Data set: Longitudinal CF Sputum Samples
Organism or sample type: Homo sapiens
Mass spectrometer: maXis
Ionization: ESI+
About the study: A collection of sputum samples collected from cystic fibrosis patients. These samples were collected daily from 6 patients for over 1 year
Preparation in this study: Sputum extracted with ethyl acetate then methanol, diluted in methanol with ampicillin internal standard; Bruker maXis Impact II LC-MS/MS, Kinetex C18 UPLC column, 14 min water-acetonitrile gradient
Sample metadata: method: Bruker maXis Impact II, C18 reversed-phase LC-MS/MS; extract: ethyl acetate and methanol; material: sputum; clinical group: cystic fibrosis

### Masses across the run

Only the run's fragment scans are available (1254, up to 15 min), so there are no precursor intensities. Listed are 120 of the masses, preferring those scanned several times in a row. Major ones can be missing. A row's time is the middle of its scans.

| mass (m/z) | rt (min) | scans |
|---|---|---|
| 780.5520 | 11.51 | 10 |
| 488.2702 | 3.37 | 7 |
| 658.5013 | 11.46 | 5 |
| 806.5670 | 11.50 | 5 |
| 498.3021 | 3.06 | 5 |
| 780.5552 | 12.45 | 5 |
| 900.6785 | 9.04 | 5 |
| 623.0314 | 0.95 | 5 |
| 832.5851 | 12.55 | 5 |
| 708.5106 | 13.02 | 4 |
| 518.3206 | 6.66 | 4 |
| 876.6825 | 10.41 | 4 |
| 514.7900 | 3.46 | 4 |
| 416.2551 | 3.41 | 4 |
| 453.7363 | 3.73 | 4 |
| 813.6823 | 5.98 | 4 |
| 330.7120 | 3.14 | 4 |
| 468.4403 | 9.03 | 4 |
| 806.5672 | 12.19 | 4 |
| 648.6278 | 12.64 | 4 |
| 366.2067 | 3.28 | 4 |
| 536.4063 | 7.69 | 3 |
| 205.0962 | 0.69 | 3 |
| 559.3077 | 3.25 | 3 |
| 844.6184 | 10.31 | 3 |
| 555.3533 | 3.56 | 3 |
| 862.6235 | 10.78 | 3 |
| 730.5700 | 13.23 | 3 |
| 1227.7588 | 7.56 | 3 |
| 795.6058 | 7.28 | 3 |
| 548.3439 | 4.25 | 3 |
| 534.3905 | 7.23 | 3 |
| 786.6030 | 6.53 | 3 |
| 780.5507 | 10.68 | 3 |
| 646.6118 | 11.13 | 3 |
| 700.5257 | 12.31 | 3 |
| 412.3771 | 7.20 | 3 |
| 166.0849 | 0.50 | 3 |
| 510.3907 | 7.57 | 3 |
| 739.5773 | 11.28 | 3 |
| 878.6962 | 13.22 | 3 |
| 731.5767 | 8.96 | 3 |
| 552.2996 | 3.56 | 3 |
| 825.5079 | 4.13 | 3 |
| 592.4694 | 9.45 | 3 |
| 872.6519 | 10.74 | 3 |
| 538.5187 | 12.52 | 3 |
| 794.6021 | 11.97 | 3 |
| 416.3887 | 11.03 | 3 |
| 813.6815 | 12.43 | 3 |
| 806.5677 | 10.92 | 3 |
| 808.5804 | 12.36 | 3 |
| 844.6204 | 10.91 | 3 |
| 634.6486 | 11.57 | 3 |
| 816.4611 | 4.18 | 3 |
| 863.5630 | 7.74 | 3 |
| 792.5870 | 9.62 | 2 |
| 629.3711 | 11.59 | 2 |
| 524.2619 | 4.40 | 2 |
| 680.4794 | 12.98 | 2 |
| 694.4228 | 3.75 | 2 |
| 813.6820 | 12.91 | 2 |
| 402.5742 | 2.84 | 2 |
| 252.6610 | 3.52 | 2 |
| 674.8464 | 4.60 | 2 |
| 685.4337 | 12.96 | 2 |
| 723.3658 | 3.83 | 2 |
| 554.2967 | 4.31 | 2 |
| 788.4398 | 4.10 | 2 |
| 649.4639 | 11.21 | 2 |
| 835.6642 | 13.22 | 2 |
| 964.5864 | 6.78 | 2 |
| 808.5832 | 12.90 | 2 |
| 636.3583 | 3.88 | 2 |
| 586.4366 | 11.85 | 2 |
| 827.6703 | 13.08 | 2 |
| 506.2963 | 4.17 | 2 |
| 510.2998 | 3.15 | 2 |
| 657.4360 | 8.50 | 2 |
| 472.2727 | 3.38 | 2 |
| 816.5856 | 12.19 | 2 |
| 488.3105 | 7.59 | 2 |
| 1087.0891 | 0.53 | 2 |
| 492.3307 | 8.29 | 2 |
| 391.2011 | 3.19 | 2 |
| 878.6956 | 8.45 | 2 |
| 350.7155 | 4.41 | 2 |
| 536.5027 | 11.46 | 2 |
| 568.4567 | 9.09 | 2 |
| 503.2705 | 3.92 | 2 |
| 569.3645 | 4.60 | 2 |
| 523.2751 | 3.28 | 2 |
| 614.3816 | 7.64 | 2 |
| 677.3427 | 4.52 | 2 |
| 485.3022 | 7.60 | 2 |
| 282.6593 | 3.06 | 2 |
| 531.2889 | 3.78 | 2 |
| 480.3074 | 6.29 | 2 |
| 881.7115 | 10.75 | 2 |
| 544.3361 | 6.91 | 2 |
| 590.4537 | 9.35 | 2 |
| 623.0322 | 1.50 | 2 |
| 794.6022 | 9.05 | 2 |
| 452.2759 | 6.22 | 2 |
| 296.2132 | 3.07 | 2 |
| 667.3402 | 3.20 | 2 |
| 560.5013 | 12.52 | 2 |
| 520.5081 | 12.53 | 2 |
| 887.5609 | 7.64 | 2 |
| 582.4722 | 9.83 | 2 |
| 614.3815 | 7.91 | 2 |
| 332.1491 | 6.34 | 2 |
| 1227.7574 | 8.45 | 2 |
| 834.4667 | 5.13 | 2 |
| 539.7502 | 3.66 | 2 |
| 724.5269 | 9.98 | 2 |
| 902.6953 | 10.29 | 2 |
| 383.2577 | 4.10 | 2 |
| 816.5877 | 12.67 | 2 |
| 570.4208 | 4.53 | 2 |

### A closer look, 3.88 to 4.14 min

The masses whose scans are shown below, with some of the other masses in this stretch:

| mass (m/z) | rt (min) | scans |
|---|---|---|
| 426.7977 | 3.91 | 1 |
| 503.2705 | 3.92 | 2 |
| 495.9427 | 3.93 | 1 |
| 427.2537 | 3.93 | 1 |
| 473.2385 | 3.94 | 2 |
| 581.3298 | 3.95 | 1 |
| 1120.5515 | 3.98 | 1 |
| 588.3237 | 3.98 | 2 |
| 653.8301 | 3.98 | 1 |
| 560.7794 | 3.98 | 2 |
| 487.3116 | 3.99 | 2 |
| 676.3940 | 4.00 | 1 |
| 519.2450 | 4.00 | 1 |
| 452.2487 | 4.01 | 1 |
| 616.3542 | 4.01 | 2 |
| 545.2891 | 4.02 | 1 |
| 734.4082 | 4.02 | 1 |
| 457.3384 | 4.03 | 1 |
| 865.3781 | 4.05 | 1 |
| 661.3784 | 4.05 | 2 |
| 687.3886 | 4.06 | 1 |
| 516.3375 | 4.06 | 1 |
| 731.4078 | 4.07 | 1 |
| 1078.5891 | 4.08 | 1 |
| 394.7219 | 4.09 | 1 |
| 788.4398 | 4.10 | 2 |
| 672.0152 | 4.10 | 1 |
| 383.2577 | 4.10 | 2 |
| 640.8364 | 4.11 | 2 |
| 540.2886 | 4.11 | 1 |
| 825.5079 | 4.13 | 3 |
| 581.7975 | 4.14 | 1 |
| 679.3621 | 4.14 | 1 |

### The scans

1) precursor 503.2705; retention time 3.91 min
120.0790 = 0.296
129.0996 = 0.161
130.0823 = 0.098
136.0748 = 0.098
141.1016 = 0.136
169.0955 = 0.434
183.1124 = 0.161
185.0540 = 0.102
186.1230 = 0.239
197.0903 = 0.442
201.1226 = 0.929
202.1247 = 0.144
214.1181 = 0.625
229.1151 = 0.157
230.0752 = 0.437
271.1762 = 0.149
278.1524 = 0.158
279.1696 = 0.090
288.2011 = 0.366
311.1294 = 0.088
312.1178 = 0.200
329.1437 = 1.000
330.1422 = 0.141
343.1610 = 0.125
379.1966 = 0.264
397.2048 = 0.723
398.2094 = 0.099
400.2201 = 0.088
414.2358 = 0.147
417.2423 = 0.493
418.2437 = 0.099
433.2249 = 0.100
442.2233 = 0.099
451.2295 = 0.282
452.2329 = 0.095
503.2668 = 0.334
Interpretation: Small ions: 141.1016 C7H13N2O+, 136.0748 C8H10NO+. Formula: undetermined. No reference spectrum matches.

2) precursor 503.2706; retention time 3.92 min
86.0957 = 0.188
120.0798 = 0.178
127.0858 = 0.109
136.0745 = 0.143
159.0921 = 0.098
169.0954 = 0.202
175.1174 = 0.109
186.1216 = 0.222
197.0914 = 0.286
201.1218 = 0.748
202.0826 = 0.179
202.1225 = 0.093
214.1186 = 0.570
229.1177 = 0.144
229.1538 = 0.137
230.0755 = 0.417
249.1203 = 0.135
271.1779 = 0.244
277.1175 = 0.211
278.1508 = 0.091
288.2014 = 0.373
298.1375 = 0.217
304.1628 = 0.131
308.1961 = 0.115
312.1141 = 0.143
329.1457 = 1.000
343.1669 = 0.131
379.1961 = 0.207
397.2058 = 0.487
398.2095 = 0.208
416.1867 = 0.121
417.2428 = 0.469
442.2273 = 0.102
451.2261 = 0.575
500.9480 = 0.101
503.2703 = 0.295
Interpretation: Small ions: 136.0745 C8H10NO+, 127.0858 C6H11N2O+, 120.0798 C8H10N+, 86.0957 C5H12N+. Often a marker: 120.0798 (phenylalanine immonium), 86.0957 (leucine or isoleucine immonium); isomers are possible. Formula: undetermined. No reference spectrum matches.

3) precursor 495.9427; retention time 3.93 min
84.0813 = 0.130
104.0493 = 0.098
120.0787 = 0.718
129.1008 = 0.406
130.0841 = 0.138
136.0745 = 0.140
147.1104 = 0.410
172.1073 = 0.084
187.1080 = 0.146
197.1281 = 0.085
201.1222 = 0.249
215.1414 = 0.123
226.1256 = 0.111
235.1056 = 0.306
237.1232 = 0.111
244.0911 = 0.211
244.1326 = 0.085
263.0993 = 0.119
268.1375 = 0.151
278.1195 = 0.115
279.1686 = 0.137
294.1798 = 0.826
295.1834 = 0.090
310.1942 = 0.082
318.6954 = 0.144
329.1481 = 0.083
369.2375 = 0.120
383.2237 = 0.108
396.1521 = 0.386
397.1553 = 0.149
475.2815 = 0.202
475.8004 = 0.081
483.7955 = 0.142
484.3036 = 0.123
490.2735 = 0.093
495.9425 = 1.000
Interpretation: Small ions: 136.0745 C8H10NO+, 104.0493 C7H6N+. Often a marker: 136.0745 (tyrosine immonium); isomers are possible. Formula: undetermined. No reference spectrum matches.

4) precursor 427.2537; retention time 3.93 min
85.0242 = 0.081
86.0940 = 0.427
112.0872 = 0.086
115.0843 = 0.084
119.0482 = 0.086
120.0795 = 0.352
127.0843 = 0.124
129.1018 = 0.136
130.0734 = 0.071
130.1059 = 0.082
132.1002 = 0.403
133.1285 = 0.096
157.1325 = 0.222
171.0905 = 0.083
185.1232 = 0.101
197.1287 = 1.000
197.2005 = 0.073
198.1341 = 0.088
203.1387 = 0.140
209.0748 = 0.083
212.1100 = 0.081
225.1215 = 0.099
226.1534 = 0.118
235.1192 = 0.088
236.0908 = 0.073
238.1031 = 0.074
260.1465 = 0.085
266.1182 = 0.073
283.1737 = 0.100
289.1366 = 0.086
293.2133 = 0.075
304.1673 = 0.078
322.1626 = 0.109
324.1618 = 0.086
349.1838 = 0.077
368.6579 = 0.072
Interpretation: Tentative composition C20H35N4O6+.

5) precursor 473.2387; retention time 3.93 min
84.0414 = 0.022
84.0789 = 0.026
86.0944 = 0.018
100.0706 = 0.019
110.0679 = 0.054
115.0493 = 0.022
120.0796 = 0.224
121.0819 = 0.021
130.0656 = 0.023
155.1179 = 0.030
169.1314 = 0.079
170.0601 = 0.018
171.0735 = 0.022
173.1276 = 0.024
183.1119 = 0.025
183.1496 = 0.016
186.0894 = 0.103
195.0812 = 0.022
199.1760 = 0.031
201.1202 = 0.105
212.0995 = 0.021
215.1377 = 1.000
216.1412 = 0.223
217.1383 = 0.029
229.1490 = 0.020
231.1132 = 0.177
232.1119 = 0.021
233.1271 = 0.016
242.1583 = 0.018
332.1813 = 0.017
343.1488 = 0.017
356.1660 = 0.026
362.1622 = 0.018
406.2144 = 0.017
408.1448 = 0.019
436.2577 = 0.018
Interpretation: Tentative composition C24H33N4O6+. This spectrum alone may not be enough to confirm it.
Candidates for C24H32N4O6 [M+H]+, with the chance of each: 12% CC(C)C(NC(=O)C1CCCN1C(=O)C(Cc1ccccc1)NC(=O)C1CCC(=O)N1)C(=O)O (in silico); 88% other
Peak formulas, by exact mass: m/z 215.1377 C10H19N2O3+; m/z 186.0894 C12H12NO+; m/z 169.1314 C9H17N2O+; m/z 120.0796 C8H10N+

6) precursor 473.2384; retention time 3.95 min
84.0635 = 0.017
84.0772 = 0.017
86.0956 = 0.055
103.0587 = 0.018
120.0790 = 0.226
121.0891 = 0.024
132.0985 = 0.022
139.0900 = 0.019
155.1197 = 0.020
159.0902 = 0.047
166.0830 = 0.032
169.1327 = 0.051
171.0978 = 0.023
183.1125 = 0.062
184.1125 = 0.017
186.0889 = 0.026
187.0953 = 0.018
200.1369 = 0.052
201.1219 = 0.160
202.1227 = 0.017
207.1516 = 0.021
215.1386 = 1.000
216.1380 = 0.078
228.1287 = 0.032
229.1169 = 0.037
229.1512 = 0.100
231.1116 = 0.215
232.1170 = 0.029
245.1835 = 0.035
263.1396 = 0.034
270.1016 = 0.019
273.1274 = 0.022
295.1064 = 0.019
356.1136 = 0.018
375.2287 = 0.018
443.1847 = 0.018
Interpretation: Tentative composition C24H33N4O6+. This spectrum alone may not be enough to confirm it.

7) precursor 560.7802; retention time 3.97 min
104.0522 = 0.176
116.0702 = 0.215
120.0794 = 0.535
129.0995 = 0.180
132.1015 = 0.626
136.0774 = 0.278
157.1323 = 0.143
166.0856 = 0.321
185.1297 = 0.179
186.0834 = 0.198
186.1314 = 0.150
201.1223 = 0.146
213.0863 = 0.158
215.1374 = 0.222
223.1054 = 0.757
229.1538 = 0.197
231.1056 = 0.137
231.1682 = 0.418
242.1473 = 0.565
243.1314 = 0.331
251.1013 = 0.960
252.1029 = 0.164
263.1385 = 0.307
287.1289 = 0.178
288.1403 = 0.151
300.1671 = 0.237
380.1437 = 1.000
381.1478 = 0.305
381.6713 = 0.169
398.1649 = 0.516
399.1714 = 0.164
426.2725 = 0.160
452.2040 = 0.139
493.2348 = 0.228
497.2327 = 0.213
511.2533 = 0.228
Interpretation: Small ions: 166.0856 C9H12NO2+, 157.1323 C8H17N2O+, 132.1015 C6H14NO2+, 120.0794 C8H10N+, 116.0702 C5H10NO2+. Often a marker: 120.0794 (phenylalanine immonium); isomers are possible. Formula: undetermined. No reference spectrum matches.

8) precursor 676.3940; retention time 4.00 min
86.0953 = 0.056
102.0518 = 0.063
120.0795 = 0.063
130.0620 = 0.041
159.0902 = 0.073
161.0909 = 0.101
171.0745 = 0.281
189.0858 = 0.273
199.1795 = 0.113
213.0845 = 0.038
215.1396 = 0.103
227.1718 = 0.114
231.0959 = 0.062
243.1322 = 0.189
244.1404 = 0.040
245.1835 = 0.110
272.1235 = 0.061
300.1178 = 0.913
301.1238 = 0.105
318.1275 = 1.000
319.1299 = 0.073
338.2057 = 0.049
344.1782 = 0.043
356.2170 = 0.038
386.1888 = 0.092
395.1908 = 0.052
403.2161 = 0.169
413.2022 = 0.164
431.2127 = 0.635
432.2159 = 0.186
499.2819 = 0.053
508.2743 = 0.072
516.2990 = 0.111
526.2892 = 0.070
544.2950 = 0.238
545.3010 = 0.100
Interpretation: Small ions: 171.0745 C7H11N2O3+, 161.0909 C6H13N2O3+, 159.0902 C10H11N2+, 120.0795 C8H10N+, 86.0953 C5H12N+. Formula: undetermined. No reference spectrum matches.

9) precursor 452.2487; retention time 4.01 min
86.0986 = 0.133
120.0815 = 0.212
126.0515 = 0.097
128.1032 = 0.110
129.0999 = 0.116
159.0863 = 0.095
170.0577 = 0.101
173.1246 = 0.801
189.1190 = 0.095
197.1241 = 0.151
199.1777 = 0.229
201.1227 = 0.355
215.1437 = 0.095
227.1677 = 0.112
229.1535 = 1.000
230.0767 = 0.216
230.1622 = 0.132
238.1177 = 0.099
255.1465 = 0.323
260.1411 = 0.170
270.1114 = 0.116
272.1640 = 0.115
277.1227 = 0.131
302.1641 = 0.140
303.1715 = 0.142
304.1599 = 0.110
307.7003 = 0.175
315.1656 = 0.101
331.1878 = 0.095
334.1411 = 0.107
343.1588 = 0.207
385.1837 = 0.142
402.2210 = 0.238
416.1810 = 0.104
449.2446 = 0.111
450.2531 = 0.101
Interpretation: Tentative composition C20H38NO10+. This spectrum alone may not be enough to confirm it. Much of the strong signal is not assigned to this ion.

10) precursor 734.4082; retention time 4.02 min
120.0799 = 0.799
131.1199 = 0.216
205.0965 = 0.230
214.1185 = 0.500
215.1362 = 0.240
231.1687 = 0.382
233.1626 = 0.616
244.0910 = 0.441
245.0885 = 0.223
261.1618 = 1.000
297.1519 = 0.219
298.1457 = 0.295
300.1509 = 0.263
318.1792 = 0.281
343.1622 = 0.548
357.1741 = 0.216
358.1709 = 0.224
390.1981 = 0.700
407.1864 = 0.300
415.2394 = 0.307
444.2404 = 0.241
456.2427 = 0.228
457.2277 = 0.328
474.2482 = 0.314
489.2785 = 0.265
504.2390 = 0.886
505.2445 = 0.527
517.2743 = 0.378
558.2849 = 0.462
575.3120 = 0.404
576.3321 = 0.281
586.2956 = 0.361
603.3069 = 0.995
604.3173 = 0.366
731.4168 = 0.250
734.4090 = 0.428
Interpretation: Small ions: 120.0799 C8H10N+. Often a marker: 120.0799 (phenylalanine immonium); isomers are possible. Formula: undetermined. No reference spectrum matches.

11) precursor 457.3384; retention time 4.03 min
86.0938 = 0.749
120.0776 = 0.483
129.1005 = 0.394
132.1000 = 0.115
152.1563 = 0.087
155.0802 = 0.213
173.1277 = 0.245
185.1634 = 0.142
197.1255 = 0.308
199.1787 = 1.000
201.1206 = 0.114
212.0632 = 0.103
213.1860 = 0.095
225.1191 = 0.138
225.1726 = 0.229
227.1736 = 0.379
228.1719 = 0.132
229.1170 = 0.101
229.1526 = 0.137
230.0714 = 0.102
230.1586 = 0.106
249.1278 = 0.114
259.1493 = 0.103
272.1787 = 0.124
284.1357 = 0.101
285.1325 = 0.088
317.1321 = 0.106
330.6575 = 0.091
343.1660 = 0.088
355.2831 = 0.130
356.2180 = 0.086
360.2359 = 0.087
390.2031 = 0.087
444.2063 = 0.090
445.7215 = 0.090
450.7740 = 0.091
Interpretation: Small ions: 173.1277 C8H17N2O2+, 155.0802 C7H11N2O2+. Formula: undetermined. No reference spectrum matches.

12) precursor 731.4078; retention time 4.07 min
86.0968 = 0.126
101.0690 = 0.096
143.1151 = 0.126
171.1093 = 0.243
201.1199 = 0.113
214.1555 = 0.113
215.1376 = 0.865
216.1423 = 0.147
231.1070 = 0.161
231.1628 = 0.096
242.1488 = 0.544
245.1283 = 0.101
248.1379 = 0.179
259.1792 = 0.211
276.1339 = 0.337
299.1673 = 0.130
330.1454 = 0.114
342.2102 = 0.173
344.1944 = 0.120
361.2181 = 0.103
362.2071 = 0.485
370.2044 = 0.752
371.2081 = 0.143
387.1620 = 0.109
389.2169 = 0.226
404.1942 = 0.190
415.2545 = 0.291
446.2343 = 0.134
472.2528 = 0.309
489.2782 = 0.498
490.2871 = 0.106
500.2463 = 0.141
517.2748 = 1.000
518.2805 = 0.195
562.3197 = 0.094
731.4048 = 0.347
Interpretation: Likely formula C35H54N8O9 ([M+H]+, ion C35H55N8O9+).
Peak formulas, by exact mass: m/z 731.4048 C35H55N8O9+ precursor; m/z 562.3197 C28H44N5O7+ (C7H11N3O2 lost); m/z 500.2463 C25H34N5O6+; m/z 472.2528 C24H34N5O5+; m/z 404.1942 C24H26N3O3+; m/z 362.2071 C20H24N7+; m/z 344.1944 C19H26N3O3+; m/z 330.1454 C22H20NO2+; m/z 299.1673 C12H27O8+; m/z 259.1792 C16H23N2O+; m/z 248.1379 C13H18N3O2+; m/z 242.1488 C11H20N3O3+; m/z 231.1070 C8H15N4O4+; m/z 215.1376 C10H19N2O3+

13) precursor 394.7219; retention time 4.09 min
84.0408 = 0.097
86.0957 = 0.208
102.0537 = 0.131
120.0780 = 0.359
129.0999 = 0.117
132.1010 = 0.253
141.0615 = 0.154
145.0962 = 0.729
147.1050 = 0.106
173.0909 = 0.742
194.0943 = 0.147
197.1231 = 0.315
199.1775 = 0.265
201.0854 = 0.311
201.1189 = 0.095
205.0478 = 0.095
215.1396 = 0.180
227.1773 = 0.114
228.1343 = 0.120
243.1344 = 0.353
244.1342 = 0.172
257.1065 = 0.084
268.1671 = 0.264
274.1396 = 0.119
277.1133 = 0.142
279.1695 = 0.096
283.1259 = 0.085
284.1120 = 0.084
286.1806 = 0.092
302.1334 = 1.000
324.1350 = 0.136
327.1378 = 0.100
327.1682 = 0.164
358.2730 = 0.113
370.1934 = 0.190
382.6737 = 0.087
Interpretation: Small ions: 173.0909 C7H13N2O3+, 145.0962 C6H13N2O2+, 132.1010 C6H14NO2+, 102.0537 C4H8NO2+, 86.0957 C5H12N+. Often a marker: 86.0957 (leucine or isoleucine immonium); isomers are possible. Formula: undetermined. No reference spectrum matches.

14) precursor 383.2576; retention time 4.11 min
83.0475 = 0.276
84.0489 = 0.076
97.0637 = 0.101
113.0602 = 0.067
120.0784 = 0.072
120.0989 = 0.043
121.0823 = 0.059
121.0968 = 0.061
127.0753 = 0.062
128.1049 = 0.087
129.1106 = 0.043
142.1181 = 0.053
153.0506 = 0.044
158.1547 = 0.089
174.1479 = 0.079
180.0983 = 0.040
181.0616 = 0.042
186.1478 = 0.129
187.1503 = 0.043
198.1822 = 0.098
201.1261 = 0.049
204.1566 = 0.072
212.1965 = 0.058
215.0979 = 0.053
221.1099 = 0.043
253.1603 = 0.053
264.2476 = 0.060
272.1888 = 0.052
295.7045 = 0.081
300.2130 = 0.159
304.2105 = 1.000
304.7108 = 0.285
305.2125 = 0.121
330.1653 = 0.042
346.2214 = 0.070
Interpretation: Small ions: 174.1479 C9H20NO2+, 121.0968 C4H13N2O2+. Formula: undetermined. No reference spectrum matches.

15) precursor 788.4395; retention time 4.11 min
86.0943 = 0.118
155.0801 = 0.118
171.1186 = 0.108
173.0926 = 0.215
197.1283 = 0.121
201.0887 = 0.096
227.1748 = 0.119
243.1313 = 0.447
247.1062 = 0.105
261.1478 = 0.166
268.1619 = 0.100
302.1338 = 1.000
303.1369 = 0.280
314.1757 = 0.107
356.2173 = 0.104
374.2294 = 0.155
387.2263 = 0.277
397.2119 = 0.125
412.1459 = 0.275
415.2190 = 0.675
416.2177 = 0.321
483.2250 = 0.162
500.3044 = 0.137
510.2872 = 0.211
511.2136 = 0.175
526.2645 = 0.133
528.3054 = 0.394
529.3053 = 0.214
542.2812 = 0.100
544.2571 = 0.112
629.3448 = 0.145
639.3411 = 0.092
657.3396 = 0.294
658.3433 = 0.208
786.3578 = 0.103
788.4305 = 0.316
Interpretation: Likely formula C35H61N7O13 ([M+H]+, ion C35H62N7O13+). Likely class: Carboxylic acids and derivatives.
Peak formulas, by exact mass: m/z 788.4305 C35H62N7O13+ precursor; m/z 657.3396 C29H49N6O11+ (C6H13NO2 lost); m/z 639.3411 C27H51N4O13+ (C8H11N3 lost); m/z 629.3448 C28H49N6O10+ (C7H13NO3 lost); m/z 544.2571 C23H38N5O10+; m/z 542.2812 C26H42N2O10+•; m/z 529.3053 C21H45N4O11+; m/z 526.2645 C15H40N7O13+; m/z 511.2136 C25H35O11+; m/z 415.2190 C23H31N2O5+; m/z 374.2294 C22H32NO4+; m/z 356.2173 C18H26N7O+; m/z 314.1757 C8H24N7O6+; m/z 302.1338 C13H16N7O2+; m/z 247.1062 C13H15N2O3+; m/z 243.1313 C11H19N2O4+; m/z 201.0887 C13H13O2+; m/z 173.0926 C10H11N3+•; m/z 155.0801 C7H11N2O2+

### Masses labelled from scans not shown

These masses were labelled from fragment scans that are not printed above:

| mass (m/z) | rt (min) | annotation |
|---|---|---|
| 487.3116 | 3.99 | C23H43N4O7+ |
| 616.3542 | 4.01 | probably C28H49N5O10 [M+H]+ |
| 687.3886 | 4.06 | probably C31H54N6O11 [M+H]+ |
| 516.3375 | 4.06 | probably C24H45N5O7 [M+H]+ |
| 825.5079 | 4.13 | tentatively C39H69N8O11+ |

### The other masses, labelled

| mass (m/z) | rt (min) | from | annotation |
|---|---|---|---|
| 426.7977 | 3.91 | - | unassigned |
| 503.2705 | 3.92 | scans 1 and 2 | unassigned |
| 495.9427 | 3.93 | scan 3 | unassigned |
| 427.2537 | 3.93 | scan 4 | tentatively C20H35N4O6+ |
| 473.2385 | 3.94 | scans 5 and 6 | tentatively C24H33N4O6+ |
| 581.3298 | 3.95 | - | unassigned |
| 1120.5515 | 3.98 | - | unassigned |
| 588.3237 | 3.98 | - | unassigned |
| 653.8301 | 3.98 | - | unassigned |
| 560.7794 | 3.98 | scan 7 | unassigned |
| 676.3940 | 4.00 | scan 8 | unassigned |
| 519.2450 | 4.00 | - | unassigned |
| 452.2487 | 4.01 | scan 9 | tentatively C20H38NO10+ (the spectrum may be mixed) |
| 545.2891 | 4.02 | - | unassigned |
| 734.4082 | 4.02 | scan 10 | unassigned |
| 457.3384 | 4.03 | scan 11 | unassigned |
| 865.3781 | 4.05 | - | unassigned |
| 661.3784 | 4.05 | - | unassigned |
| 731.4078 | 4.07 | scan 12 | probably C35H54N8O9 [M+H]+ |
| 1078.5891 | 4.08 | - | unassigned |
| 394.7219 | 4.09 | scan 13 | unassigned |
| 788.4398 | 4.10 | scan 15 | probably C35H61N7O13 [M+H]+ |
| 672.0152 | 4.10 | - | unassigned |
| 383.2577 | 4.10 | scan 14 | unassigned |
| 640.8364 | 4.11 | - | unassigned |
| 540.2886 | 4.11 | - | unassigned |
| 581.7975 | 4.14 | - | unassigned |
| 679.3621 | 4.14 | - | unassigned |